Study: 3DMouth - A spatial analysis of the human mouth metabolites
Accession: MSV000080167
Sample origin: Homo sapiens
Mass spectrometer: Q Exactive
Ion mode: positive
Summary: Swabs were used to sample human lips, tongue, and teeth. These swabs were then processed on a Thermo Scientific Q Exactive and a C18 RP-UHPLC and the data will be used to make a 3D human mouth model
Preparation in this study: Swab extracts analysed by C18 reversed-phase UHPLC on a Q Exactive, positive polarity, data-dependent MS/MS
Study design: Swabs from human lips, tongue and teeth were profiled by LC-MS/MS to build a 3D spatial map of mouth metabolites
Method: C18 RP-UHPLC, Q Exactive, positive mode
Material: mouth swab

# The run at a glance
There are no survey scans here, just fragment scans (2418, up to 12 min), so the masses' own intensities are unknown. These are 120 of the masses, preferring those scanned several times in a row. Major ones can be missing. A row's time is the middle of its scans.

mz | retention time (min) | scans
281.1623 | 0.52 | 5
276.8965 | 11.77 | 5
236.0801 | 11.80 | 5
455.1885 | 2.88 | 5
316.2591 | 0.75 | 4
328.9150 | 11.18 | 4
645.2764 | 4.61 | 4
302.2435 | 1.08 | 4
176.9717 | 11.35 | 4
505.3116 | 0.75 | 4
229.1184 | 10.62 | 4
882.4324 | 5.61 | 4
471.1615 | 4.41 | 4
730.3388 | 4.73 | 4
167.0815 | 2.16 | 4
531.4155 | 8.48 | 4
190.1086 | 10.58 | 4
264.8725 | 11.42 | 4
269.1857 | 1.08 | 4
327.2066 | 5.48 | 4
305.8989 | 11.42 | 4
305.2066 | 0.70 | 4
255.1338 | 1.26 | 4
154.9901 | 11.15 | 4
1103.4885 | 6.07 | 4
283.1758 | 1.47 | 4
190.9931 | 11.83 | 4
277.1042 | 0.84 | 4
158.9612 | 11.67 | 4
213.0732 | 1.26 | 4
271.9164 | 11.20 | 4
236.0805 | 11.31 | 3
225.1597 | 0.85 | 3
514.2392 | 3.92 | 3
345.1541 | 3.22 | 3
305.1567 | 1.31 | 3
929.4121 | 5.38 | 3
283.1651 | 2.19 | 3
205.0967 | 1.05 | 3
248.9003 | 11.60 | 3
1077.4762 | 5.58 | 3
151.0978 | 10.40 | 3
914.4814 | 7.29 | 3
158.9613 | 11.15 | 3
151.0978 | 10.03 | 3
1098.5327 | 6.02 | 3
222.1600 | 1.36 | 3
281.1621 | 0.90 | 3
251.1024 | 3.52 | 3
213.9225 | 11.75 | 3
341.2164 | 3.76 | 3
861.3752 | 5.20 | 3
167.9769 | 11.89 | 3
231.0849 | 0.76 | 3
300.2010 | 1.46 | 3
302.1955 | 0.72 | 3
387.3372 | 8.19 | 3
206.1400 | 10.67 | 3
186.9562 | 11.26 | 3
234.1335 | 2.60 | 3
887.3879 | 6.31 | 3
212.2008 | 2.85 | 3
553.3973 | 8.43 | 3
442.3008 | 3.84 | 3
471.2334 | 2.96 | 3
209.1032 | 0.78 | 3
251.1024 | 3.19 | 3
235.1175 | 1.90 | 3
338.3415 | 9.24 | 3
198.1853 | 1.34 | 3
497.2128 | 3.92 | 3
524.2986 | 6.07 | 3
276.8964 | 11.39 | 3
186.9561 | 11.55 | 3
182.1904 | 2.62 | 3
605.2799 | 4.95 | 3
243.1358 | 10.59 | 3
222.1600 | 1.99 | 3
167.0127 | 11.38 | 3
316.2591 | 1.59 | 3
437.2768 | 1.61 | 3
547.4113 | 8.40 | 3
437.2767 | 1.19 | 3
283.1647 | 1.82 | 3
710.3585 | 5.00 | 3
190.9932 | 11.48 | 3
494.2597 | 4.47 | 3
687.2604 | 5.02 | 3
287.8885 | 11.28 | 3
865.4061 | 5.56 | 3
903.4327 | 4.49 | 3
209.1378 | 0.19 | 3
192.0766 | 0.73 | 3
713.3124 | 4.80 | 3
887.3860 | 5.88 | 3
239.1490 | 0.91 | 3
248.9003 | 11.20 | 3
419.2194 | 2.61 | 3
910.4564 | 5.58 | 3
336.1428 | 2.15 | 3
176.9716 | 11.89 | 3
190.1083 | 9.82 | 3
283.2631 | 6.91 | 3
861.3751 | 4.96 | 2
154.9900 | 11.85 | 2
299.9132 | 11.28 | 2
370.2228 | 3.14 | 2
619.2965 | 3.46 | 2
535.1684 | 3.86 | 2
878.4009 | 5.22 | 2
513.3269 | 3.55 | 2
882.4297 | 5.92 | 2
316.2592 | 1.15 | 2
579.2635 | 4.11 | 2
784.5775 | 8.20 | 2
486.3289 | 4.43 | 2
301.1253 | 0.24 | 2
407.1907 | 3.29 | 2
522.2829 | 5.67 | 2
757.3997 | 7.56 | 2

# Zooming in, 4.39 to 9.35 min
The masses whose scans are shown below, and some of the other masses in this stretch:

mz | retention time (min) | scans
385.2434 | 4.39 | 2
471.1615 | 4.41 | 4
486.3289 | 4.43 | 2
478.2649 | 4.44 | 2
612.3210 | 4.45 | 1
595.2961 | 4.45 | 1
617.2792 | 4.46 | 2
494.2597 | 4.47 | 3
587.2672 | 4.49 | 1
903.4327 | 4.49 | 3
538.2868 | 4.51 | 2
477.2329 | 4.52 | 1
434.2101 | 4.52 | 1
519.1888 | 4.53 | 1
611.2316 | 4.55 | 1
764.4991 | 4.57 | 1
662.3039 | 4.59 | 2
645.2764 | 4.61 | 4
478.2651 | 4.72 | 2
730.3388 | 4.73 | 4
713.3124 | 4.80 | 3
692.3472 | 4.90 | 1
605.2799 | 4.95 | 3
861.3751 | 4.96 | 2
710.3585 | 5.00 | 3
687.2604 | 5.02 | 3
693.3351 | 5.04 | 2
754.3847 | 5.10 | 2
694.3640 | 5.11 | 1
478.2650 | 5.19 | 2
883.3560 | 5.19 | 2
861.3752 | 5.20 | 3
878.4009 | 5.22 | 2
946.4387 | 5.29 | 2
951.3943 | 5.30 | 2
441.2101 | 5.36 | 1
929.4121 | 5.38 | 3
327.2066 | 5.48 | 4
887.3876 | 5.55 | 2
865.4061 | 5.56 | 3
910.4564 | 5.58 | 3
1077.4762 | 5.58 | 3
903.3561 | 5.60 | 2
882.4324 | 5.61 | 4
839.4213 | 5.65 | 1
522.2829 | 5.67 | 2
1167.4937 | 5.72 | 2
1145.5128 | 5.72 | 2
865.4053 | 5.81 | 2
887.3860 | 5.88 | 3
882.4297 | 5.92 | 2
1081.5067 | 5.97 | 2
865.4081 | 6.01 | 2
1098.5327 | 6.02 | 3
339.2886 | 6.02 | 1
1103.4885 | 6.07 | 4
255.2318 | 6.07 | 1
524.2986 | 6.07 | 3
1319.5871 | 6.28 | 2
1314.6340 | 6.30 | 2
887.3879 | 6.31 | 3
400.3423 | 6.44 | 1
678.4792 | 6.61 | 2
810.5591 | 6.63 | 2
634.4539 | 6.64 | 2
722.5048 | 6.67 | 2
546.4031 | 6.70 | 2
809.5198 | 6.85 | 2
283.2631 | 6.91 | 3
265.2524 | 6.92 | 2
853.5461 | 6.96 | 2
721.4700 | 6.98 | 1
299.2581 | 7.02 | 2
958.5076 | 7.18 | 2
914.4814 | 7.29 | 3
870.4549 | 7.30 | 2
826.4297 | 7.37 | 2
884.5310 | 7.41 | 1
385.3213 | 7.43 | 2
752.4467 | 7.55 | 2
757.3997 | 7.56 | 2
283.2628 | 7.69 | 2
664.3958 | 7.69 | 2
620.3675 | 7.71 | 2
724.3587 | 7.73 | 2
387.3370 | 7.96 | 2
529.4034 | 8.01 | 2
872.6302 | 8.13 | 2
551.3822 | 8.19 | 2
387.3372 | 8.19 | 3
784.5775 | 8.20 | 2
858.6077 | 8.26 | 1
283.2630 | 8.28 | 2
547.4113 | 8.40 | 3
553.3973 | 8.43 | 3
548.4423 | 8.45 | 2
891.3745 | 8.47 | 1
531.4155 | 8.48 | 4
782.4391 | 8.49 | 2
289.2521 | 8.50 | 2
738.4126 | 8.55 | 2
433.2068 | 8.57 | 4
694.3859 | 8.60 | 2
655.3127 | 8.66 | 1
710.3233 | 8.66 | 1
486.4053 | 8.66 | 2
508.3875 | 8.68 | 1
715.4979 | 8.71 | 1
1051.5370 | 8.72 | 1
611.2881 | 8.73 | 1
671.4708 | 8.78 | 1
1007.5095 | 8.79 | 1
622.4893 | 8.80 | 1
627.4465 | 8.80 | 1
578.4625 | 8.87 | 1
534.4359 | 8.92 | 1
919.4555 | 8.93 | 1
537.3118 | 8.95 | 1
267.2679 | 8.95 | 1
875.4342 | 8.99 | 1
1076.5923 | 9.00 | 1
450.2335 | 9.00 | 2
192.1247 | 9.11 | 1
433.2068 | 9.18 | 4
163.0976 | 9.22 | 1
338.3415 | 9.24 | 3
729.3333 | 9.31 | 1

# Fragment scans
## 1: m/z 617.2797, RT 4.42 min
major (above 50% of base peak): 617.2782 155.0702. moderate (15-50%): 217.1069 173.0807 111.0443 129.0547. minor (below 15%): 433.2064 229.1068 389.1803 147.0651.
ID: Likely formula C27H46O14 ([M+Na]+, ion C27H46NaO14+). Another ion of the same compound would help confirm this.
Peaks:
  617.2782 precursor
  229.1068 C11H17O5+
  217.1069 C10H17O5+
  173.0807 C8H13O4+
  147.0651 C6H11O4+
  129.0547 C6H9O3+
  111.0443 C6H7O2+

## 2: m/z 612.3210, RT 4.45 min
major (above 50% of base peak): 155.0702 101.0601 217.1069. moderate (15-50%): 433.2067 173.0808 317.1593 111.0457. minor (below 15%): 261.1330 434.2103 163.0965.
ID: Likely formula C27H46O14 ([M+NH4]+, ion C27H50NO14+).
Peaks:
  433.2067 C20H33O10+
  317.1593 C15H25O7+
  261.1330 C12H21O6+
  217.1069 C10H17O5+
  173.0808 C8H13O4+
  163.0965 C7H15O4+
  101.0601 C5H9O2+

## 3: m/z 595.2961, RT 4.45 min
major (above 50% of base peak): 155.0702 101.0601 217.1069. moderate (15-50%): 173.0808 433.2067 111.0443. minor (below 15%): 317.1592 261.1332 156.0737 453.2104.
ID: Elutes with scan 1, and the two masses fit one molecule, C27H46O14, as [M+Na]+ there and [M+H]+ here. The ion is then C27H47O14+.
Peaks:
  433.2067 C20H33O10+
  317.1592 C15H25O7+
  261.1332 C12H21O6+
  217.1069 C10H17O5+
  173.0808 C8H13O4+
  111.0443 C6H7O2+
  101.0601 C5H9O2+

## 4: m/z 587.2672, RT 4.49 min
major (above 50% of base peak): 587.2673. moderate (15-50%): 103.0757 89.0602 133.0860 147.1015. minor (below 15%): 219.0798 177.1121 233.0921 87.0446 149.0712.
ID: Best ion formula, uncertain: C26H44NaO13+. Another ion of the same compound would help confirm this.
Peaks:
  587.2673 precursor
  177.1121 C8H17O4+
  147.1015 C7H15O3+
  133.0860 C6H13O3+
  103.0757 C5H11O2+
  89.0602 C4H9O2+
  87.0446 C4H7O2+

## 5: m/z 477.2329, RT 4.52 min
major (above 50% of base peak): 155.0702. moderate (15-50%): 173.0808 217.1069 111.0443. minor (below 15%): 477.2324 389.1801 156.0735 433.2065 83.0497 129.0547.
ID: Likely formula C22H36O11 ([M+H]+, ion C22H37O11+).
Chance of each structure for C22H36O11 [M+H]+:
  O=C1CCCCC(=O)OCCOCCOC(=O)CCCCC(=O)OCCOCCOCCO1 (in silico): 0.20
  something else: 0.80
Peaks:
  477.2324 precursor
  433.2065 C20H33O10+ (C2H4O lost)
  389.1801 C18H29O9+ (C4H8O2 lost)
  217.1069 C10H17O5+
  173.0808 C8H13O4+
  129.0547 C6H9O3+
  111.0443 C6H7O2+
  83.0497 C5H7O+

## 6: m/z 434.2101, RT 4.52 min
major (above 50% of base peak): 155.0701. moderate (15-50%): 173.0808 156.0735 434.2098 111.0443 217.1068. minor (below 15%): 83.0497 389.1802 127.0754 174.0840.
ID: Fragments with one fitting formula: 111.0443 C6H7O2+, 83.0497 C5H7O+. Tentative formulas, best first: C22H32N3O4S+, score 0.24. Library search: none.

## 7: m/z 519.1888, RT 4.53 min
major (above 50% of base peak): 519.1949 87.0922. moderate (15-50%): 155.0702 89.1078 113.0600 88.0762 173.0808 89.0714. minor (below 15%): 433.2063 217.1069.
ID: Fragments with one fitting formula: 113.0600 C6H9O2+, 89.1078 C4H13N2+, 89.0714 C3H9N2O+, 88.0762 C4H10NO+, 87.0922 C4H11N2+. Formula: undetermined. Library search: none.

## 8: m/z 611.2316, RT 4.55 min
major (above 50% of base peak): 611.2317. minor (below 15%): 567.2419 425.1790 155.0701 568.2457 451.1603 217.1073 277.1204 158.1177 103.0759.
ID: Precursor loses CO2 to 567.2419. Fragments with one fitting formula: 103.0759 C5H11O2+. Formula: undetermined. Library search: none.

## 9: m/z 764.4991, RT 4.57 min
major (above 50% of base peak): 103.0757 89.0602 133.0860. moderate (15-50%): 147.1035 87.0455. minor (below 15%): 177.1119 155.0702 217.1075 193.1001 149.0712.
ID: Fragments with one fitting formula: 103.0757 C5H11O2+, 89.0602 C4H9O2+. Possible markers: 89.0602 (polyethylene glycol unit). Formula: undetermined. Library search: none.

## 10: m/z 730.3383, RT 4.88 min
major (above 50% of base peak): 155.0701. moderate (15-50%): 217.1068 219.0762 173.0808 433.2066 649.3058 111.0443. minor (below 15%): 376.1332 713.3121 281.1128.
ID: Formula C38H44FN7O7 ([M+H]+), rings plus double bonds: 20. No structure assigned.
Peaks:
  713.3121 C38H42FN6O7+ (NH3 lost)
  219.0762 C11H11N2O3+
  111.0443 C6H7O2+

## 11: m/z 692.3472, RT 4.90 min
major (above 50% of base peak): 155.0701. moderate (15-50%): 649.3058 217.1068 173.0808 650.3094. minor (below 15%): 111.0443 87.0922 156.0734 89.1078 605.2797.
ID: Composition C32H54NO15+; not identified further. Another ion of the same compound would help confirm this.
Peaks:
  649.3058 C30H49O15+ (C2H5N lost)
  605.2797 C28H45O14+ (C4H9NO lost)
  217.1068 C10H17O5+
  173.0808 C8H13O4+
  111.0443 C6H7O2+

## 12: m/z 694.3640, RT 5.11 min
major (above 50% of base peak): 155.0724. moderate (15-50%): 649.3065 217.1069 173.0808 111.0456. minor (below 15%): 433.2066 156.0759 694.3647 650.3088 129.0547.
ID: Formula C38H44FN9O3 ([M+H]+), rings plus double bonds: 21. No structure assigned.
Peaks:
  694.3647 precursor
  649.3065 C36H38FN8O3+ (C2H7N lost)
  217.1069 C9H11N7+•
  129.0547 C6H9O3+
  111.0456 C3H8FO3+

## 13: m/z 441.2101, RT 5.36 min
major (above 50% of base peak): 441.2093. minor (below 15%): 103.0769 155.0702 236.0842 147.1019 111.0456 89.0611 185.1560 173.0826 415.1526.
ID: Composition C20H34NaO9+; not identified further. Another ion of the same compound would help confirm this.

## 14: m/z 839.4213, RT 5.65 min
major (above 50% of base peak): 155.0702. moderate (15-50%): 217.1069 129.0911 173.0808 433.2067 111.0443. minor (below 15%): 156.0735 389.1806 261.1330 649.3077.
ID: Fragments with one fitting formula: 111.0443 C6H7O2+. Formula: undetermined. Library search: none.

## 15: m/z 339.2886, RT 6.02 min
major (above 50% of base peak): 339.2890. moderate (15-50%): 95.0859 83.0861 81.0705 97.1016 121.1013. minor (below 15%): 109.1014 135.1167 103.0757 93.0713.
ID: Composition C21H39O3+; not identified further. Class: Glycerolipids. May be an in-source fragment.
Peaks:
  339.2890 precursor
  135.1167 C10H15+
  121.1013 C9H13+
  109.1014 C8H13+
  103.0757 C5H11O2+
  97.1016 C7H13+
  95.0859 C7H11+
  83.0861 C6H11+
  81.0705 C6H9+

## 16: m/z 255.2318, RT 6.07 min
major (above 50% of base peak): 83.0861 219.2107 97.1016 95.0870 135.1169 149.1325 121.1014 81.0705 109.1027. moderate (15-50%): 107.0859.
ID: Composition C16H31O2+; not identified further.
Peaks:
  219.2107 C16H27+ (2 H2O lost)
  135.1169 C10H15+
  121.1014 C9H13+
  107.0859 C8H11+
  97.1016 C7H13+
  83.0861 C6H11+
  81.0705 C6H9+

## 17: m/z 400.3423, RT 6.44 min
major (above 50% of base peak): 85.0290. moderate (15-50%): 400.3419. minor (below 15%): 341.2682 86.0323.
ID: Composition C23H46NO4+; not identified further.
Peaks:
  400.3419 precursor
  341.2682 C20H37O4+ (C3H9N lost)
  85.0290 C4H5O2+

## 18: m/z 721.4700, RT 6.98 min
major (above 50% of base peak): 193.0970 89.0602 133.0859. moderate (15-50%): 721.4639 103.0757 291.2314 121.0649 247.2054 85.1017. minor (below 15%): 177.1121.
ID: Fragments with one fitting formula: 103.0757 C5H11O2+, 89.0602 C4H9O2+, 85.1017 C6H13+. Possible markers: 89.0602 (polyethylene glycol unit). Formula: undetermined. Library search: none.

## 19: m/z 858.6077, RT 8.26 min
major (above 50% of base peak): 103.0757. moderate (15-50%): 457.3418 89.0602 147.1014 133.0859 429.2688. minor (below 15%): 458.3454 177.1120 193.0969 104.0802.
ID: Fragments with one fitting formula: 103.0757 C5H11O2+, 89.0602 C4H9O2+. Possible markers: 89.0602 (polyethylene glycol unit). Formula: undetermined. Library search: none.

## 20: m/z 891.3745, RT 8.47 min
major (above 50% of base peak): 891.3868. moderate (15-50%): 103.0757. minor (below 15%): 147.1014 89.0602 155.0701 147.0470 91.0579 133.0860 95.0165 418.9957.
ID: Fragments with one fitting formula: 103.0757 C5H11O2+, 89.0602 C4H9O2+. Formula: undetermined. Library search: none.

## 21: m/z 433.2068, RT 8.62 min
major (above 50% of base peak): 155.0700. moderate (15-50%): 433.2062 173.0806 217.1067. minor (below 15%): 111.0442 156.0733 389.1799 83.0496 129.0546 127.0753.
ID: Tentatively 1,4,7,14,17,20-hexaoxacyclohexacosane-8,13,21,26-tetrone, O=C1CCCCC(=O)OCCOCCOC(=O)CCCCC(=O)OCCOCCO1 (C20H32O10, [M+H]+). Class: Carboxylic acids and derivatives.
Chance of each structure for C20H32O10 [M+H]+:
  1,4,7,14,17,20-hexaoxacyclohexacosane-8,13,21,26-tetrone, O=C1CCCCC(=O)OCCOCCOC(=O)CCCCC(=O)OCCOCCO1: 0.67
  something else: 0.33
Peaks:
  433.2062 precursor
  389.1799 C18H29O9+ (C2H4O lost)
  217.1067 C10H17O5+
  173.0806 C8H13O4+
  129.0546 C6H9O3+
  127.0753 C7H11O2+
  111.0442 C6H7O2+
  83.0496 C5H7O+

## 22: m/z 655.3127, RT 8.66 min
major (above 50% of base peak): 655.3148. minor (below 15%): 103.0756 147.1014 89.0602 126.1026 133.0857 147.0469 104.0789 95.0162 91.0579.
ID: Best ion formula, uncertain: C37H43N4O7+. This spectrum alone may not be enough to confirm it.
Peaks:
  655.3148 precursor
  147.1014 C7H15O3+
  126.1026 C6H12N3+
  103.0756 C5H11O2+

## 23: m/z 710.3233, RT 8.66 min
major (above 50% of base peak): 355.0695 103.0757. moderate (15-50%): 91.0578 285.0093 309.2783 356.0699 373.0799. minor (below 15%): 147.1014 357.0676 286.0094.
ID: Fragments with one fitting formula: 103.0757 C5H11O2+. Formula: undetermined. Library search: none.

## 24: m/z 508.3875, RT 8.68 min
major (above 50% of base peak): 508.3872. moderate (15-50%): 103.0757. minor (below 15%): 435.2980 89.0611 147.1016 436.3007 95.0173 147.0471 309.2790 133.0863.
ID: Fragments with one fitting formula: 133.0863 C6H13O3+, 103.0757 C5H11O2+. Formula: undetermined. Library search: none.

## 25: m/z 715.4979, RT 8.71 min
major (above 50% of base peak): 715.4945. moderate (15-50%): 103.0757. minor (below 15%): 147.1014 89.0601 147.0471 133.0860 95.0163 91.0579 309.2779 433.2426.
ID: Best ion formula, uncertain: C37H72NaO11+.
Chance of each structure for C37H72O11 [M+Na]+:
  CCCCCCCCC=CCCCCCCCC(=O)OCCOCCOCCOCCOCCOCCOCCOCCOCCOC (in silico): 0.15
  something else: 0.85
Peaks:
  715.4945 precursor
  309.2779 C18H38NaO2+
  147.1014 C7H15O3+
  103.0757 C5H11O2+

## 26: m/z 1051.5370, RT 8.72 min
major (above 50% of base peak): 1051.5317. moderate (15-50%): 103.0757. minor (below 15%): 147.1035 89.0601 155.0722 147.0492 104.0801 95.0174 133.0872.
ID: Fragments with one fitting formula: 103.0757 C5H11O2+, 89.0601 C4H9O2+. Formula: undetermined. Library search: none.

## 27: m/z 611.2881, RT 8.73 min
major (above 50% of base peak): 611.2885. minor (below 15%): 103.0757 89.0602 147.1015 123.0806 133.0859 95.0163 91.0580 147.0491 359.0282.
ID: Fragments with one fitting formula: 103.0757 C5H11O2+, 89.0602 C4H9O2+. Possible markers: 89.0602 (polyethylene glycol unit). Formula: undetermined. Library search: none.

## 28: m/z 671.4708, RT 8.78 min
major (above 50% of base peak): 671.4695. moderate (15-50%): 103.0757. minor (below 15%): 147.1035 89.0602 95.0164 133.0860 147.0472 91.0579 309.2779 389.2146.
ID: Best ion formula, uncertain: C35H68NaO10+.
Chance of each structure for C35H68O10 [M+Na]+:
  CCCCCCCCC=CCCCCCCCC(=O)OCCOCCOCCOCCOCCOCCOCCOCCOC (in silico): 0.15
  something else: 0.85
Peaks:
  671.4695 precursor
  389.2146 C17H34NaO8+
  309.2779 C18H38NaO2+
  103.0757 C5H11O2+

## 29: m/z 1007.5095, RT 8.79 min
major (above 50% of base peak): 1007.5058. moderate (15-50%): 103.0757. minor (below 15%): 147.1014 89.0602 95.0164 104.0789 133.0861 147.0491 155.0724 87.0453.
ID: Fragments with one fitting formula: 103.0757 C5H11O2+, 89.0602 C4H9O2+. Formula: undetermined. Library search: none.

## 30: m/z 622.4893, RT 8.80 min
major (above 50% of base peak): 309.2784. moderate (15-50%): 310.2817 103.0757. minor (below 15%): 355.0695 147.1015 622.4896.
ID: Likely formula C33H64O9 ([M+NH4]+, ion C33H68NO9+).
Chance of each structure for C33H64O9 [M+NH4]+:
  CCCCCCCCC=CCCCCCCCC(=O)OCCOCCOCCOCCOCCOCCOCCOC (in silico): 0.17
  something else: 0.83
Peaks:
  622.4896 precursor
  309.2784 C20H37O2+
  147.1015 C7H15O3+
  103.0757 C5H11O2+

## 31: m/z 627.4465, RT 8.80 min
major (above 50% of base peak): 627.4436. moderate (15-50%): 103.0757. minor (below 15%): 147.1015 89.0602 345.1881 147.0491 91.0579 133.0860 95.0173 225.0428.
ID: Comes out with scan 30, and the two masses fit one molecule, C33H64O9, as [M+NH4]+ there and [M+Na]+ here. That would make the ion C33H64NaO9+.
Chance of each structure for C33H64O9 [M+Na]+:
  CCCCCCCCC=CCCCCCCCC(=O)OCCOCCOCCOCCOCCOCCOCCOC (in silico): 0.15
  something else: 0.85
Peaks:
  627.4436 precursor
  345.1881 C15H30NaO7+
  147.1015 C7H15O3+
  103.0757 C5H11O2+

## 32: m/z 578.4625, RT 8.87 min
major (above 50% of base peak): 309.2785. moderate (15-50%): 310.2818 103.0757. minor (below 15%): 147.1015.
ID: Likely formula C31H60O8 ([M+NH4]+, ion C31H64NO8+).
Chance of each structure for C31H60O8 [M+NH4]+:
  CCCCCCCCC=CCCCCCCCC(=O)OCCOCCOCCOCCOCCOCCOC (in silico): 0.17
  something else: 0.83
Peaks:
  309.2785 C20H37O2+
  147.1015 C7H15O3+
  103.0757 C5H11O2+

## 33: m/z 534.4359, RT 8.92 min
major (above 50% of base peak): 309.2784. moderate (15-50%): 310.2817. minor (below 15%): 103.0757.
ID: Likely formula C29H56O7 ([M+NH4]+, ion C29H60NO7+). Some main peaks are unassigned, so the spectrum may be mixed.

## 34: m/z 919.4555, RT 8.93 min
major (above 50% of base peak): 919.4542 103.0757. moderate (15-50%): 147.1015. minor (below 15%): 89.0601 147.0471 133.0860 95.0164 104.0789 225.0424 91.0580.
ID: Fragments with one fitting formula: 103.0757 C5H11O2+, 89.0601 C4H9O2+. Formula: undetermined. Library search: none.

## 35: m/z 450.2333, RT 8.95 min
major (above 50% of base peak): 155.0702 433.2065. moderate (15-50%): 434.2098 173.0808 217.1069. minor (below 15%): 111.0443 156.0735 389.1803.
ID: Likely 1,4,7,14,17,20-hexaoxacyclohexacosane-8,13,21,26-tetrone, O=C1CCCCC(=O)OCCOCCOC(=O)CCCCC(=O)OCCOCCO1 (C20H32O10, [M+NH4]+).
Chance of each structure for C20H32O10 [M+NH4]+:
  1,4,7,14,17,20-hexaoxacyclohexacosane-8,13,21,26-tetrone, O=C1CCCCC(=O)OCCOCCOC(=O)CCCCC(=O)OCCOCCO1: 0.74
  something else: 0.26
Peaks:
  433.2065 C20H33O10+ (NH3 lost)
  389.1803 C18H29O9+ (C2H7NO lost)
  217.1069 C10H17O5+
  173.0808 C8H13O4+
  111.0443 C6H7O2+

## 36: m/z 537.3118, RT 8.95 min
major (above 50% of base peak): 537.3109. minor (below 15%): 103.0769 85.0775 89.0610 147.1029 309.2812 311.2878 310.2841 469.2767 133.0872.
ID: Best ion formula, uncertain: C31H47NaO4P+. Another ion of the same compound would help confirm this.

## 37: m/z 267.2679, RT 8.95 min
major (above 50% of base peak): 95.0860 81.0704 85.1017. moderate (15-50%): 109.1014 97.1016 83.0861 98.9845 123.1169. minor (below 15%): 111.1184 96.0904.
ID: Composition C18H35O+; not identified further. Class: Fatty Acyls.
Chance of each structure for C18H36O2 [M+H-H2O]+:
  stearic acid, CCCCCCCCCCCCCCCCCC(=O)O: 0.10
  something else: 0.90
Peaks:
  123.1169 C9H15+
  109.1014 C8H13+
  97.1016 C7H13+
  95.0860 C7H11+
  85.1017 C6H13+
  83.0861 C6H11+
  81.0704 C6H9+

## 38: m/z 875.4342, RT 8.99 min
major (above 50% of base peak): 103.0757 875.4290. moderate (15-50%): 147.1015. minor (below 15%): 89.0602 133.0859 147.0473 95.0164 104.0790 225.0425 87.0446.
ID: Fragments with one fitting formula: 103.0757 C5H11O2+, 89.0602 C4H9O2+. Formula: undetermined. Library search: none.

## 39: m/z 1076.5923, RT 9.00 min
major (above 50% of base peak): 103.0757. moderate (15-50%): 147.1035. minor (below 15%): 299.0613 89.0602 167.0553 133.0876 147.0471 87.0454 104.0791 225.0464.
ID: Fragments with one fitting formula: 103.0757 C5H11O2+, 89.0602 C4H9O2+. Formula: undetermined. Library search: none.

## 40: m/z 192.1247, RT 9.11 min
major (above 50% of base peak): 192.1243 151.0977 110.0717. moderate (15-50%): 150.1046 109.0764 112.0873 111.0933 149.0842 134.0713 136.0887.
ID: Composition C9H14N5+; not identified further.
Peaks:
  192.1243 precursor
  151.0977 C7H11N4+ (C2H3N lost)
  134.0713 C7H8N3+ (C2H6N2 lost)
  112.0873 C5H10N3+ (C4H4N2 lost)
  110.0717 C5H8N3+ (C4H6N2 lost)
  109.0764 C6H9N2+ (C3H5N3 lost)

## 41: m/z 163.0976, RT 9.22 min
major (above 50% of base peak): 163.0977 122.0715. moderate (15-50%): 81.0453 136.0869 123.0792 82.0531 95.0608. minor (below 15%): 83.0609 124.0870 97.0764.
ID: Composition C8H11N4+; not identified further.
Peaks:
  163.0977 precursor
  136.0869 C7H10N3+ (HCN lost)
  124.0870 C6H10N3+ (C2HN lost)
  123.0792 C6H9N3+•
  122.0715 C6H8N3+ (C2H3N lost)
  97.0764 C5H9N2+ (C3H2N2 lost)
  95.0608 C5H7N2+ (C3H4N2 lost)
  83.0609 C4H7N2+ (C4H4N2 lost)
  81.0453 C4H5N2+ (C4H6N2 lost)

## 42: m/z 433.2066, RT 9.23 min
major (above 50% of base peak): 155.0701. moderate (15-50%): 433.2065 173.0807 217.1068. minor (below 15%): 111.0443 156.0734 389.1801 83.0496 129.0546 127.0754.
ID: Composition C20H33O10+; not identified further. Class: Carboxylic acids and derivatives.
Peaks:
  433.2065 precursor
  389.1801 C18H29O9+ (C2H4O lost)
  217.1068 C10H17O5+
  173.0807 C8H13O4+
  129.0546 C6H9O3+
  127.0754 C7H11O2+
  111.0443 C6H7O2+
  83.0496 C5H7O+

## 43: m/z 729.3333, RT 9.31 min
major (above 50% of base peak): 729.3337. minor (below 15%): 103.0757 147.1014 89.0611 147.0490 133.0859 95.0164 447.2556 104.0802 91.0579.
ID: Formula C38H45FN8O4S ([M+H]+), rings plus double bonds: 20. No structure assigned.
Peaks:
  729.3337 precursor
  147.1014 C7H15O3+
  103.0757 C5H11O2+
  95.0164 C2H7O2S+
  91.0579 C4H11S+

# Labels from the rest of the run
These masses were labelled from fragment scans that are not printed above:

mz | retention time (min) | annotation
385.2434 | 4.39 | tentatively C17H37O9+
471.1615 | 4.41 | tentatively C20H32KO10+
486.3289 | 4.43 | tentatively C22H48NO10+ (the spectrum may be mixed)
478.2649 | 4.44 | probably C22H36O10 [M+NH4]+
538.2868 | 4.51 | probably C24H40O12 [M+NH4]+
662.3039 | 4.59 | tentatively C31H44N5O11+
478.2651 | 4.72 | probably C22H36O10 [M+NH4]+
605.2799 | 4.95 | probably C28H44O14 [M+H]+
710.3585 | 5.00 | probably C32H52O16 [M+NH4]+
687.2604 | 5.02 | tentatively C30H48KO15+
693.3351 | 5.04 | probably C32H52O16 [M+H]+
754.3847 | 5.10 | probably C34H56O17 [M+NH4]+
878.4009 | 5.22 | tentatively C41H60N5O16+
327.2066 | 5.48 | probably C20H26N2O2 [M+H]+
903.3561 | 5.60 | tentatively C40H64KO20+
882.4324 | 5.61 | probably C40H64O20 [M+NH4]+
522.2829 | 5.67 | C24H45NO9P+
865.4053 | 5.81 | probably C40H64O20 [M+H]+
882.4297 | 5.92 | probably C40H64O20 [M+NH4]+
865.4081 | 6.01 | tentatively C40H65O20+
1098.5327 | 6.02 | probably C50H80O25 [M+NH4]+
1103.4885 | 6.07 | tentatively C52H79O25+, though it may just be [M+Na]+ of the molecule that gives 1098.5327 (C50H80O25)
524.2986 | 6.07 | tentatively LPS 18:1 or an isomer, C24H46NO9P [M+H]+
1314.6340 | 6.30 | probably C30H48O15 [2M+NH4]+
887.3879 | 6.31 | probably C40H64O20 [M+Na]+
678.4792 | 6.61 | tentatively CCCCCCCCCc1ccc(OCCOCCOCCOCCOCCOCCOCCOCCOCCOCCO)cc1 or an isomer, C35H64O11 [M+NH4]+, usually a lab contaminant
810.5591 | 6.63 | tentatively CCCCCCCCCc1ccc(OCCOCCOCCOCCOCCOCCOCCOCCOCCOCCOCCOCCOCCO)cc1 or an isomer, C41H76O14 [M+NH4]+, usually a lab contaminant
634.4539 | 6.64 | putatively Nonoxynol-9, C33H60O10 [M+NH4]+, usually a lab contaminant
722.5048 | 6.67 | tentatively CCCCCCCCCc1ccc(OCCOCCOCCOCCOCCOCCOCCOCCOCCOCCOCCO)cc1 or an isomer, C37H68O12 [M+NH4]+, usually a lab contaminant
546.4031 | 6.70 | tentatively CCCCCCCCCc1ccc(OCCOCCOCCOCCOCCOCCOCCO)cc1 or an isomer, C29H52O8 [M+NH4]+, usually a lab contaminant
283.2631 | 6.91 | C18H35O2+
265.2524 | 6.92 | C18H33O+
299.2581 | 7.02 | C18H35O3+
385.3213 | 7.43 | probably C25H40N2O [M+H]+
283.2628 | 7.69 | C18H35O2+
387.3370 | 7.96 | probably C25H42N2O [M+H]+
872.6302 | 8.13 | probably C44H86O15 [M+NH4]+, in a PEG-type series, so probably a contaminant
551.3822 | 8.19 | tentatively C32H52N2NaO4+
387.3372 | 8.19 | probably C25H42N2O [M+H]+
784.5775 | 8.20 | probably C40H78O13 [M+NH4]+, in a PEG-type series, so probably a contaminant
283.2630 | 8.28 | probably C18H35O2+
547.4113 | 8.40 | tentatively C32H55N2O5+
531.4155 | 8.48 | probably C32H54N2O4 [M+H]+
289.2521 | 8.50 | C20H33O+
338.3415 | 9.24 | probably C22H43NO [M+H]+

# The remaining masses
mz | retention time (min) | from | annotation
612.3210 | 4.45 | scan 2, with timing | probably [M+NH4]+ of the molecule that gives 595.2961 (C27H46O14)
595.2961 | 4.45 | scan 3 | probably C27H46O14 [M+H]+
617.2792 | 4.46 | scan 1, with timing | probably [M+Na]+ of the molecule that gives 595.2961 (C27H46O14)
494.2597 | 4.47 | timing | probably [M+NH4]+ of the molecule that gives 477.2329 (C22H36O11)
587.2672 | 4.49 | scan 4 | tentatively C26H44NaO13+
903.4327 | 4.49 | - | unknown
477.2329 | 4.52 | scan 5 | probably C22H36O11 [M+H]+
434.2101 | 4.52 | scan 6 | unknown
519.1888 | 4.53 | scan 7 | unknown
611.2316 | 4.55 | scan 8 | unknown
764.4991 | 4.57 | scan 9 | unknown
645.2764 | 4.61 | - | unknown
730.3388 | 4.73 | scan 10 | probably C38H44FN7O7 [M+H]+
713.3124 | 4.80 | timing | probably [M+H-NH3]+ of the molecule that gives 730.3388 (C38H44FN7O7)
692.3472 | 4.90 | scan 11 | probably C32H54NO15+
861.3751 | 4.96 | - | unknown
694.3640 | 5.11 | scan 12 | probably C38H44FN9O3 [M+H]+
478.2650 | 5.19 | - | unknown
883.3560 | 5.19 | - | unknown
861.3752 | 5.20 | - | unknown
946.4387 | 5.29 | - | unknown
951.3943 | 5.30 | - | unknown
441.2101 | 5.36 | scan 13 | probably C20H34NaO9+
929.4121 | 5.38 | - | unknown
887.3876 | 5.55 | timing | probably [M+Na]+ of the molecule that gives 882.4324 (C40H64O20)
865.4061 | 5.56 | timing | probably [M+H]+ of the molecule that gives 882.4324 (C40H64O20)
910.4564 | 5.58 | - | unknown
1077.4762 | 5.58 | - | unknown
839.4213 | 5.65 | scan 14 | unknown
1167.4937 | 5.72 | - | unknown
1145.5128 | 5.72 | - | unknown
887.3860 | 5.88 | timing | probably [M+Na]+ of the molecule that gives 865.4053 (C40H64O20)
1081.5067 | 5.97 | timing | probably [M+H]+ of the molecule that gives 1098.5327 (C50H80O25)
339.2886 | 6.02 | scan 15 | C21H39O3+
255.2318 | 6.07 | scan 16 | C16H31O2+
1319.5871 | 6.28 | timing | probably [2M+Na]+ of the molecule that gives 1314.6340 (C30H48O15)
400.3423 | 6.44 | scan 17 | C23H46NO4+
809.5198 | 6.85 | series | probably a PEG-type polymer or detergent, one of a series with steps of C2H4O
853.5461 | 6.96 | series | probably a PEG-type polymer or detergent, one of a series with steps of C2H4O
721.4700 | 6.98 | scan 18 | unknown
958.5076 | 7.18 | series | probably a PEG-type polymer or detergent, one of a series with steps of C2H4O
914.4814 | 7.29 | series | probably a PEG-type polymer or detergent, one of a series with steps of C2H4O
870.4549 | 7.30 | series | probably a PEG-type polymer or detergent, one of a series with steps of C2H4O
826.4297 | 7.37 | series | probably a PEG-type polymer or detergent, one of a series with steps of C2H4O
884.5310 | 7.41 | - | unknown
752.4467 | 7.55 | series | probably a PEG-type polymer or detergent, one of a series with steps of C2H4O
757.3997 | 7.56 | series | probably a PEG-type polymer or detergent, one of a series with steps of C2H4O
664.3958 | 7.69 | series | probably a PEG-type polymer or detergent, one of a series with steps of C2H4O
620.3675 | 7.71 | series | probably a PEG-type polymer or detergent, one of a series with steps of C2H4O
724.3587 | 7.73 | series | probably a PEG-type polymer or detergent, one of a series with steps of C2H4O
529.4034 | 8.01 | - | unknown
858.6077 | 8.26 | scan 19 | unknown
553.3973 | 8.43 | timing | probably [M+Na]+ of the molecule that gives 531.4155 (C32H54N2O4)
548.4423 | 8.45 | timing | probably [M+NH4]+ of the molecule that gives 531.4155 (C32H54N2O4)
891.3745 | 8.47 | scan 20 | unknown
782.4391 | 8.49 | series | probably a PEG-type polymer or detergent, one of a series with steps of C2H4O
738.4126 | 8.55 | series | probably a PEG-type polymer or detergent, one of a series with steps of C2H4O
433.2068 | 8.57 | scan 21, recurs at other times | tentatively 1,4,7,14,17,20-hexaoxacyclohexacosane-8,13,21,26-tetrone, C20H32O10 [M+H]+, usually a lab contaminant (perhaps background, or a peak's tail)
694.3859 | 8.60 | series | probably a PEG-type polymer or detergent, one of a series with steps of C2H4O
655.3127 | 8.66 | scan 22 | tentatively C37H43N4O7+
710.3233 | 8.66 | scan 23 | unknown
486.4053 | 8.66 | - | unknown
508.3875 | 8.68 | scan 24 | unknown
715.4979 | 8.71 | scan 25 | tentatively C37H72NaO11+
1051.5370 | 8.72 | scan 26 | unknown
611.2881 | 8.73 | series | probably a PEG-type polymer or detergent, one of a series with steps of C2H4O
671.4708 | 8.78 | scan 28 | tentatively C35H68NaO10+
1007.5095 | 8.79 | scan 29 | unknown
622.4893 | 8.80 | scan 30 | probably C33H64O9 [M+NH4]+
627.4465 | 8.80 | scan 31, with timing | probably [M+Na]+ of the molecule that gives 622.4893 (C33H64O9)
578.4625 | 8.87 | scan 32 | probably C31H60O8 [M+NH4]+
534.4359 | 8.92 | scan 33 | probably C29H56O7 [M+NH4]+ (the spectrum may be mixed)
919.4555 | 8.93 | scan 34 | unknown
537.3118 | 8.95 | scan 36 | tentatively C31H47NaO4P+
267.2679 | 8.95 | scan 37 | C18H35O+
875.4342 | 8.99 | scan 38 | unknown
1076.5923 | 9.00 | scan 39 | unknown
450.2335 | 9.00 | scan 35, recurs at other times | likely 1,4,7,14,17,20-hexaoxacyclohexacosane-8,13,21,26-tetrone, C20H32O10 [M+NH4]+, usually a lab contaminant (perhaps background, or a peak's tail)
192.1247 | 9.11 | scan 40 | C9H14N5+
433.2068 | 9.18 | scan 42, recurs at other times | C20H33O10+ (perhaps background, or a peak's tail)
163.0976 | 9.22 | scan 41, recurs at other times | C8H11N4+ (perhaps background, or a peak's tail)
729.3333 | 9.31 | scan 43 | probably C38H45FN8O4S [M+H]+

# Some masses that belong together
- At 4.45 min, 3 masses probably come from one molecule, C27H46O14: 595.2961 [M+H]+, 617.2792 [M+Na]+ and 612.3210 [M+NH4]+.
- At 4.52 min, 2 masses probably come from one molecule, C22H36O11: 477.2329 [M+H]+ and 494.2597 [M+NH4]+.
- At 4.73 min, 2 masses probably come from one molecule, C38H44FN7O7: 730.3388 [M+H]+ and 713.3124 [M+H-NH3]+.
- At 5.61 min, 3 masses probably come from one molecule, C40H64O20: 882.4324 [M+NH4]+, 865.4061 [M+H]+ and 887.3876 [M+Na]+.
- At 5.81 min, 2 masses probably come from one molecule, C40H64O20: 865.4053 [M+H]+ and 887.3860 [M+Na]+.
- At 6.02 min, 2 masses probably come from one molecule, C50H80O25: 1098.5327 [M+NH4]+ and 1081.5067 [M+H]+.
- At 6.30 min, 2 masses probably come from one molecule, C30H48O15: 1314.6340 [2M+NH4]+ and 1319.5871 [2M+Na]+.
- At 8.48 min, 3 masses probably come from one molecule, C32H54N2O4: 531.4155 [M+H]+, 553.3973 [M+Na]+ and 548.4423 [M+NH4]+.
- At 8.80 min, 2 masses probably come from one molecule, C33H64O9: 622.4893 [M+NH4]+ and 627.4465 [M+Na]+.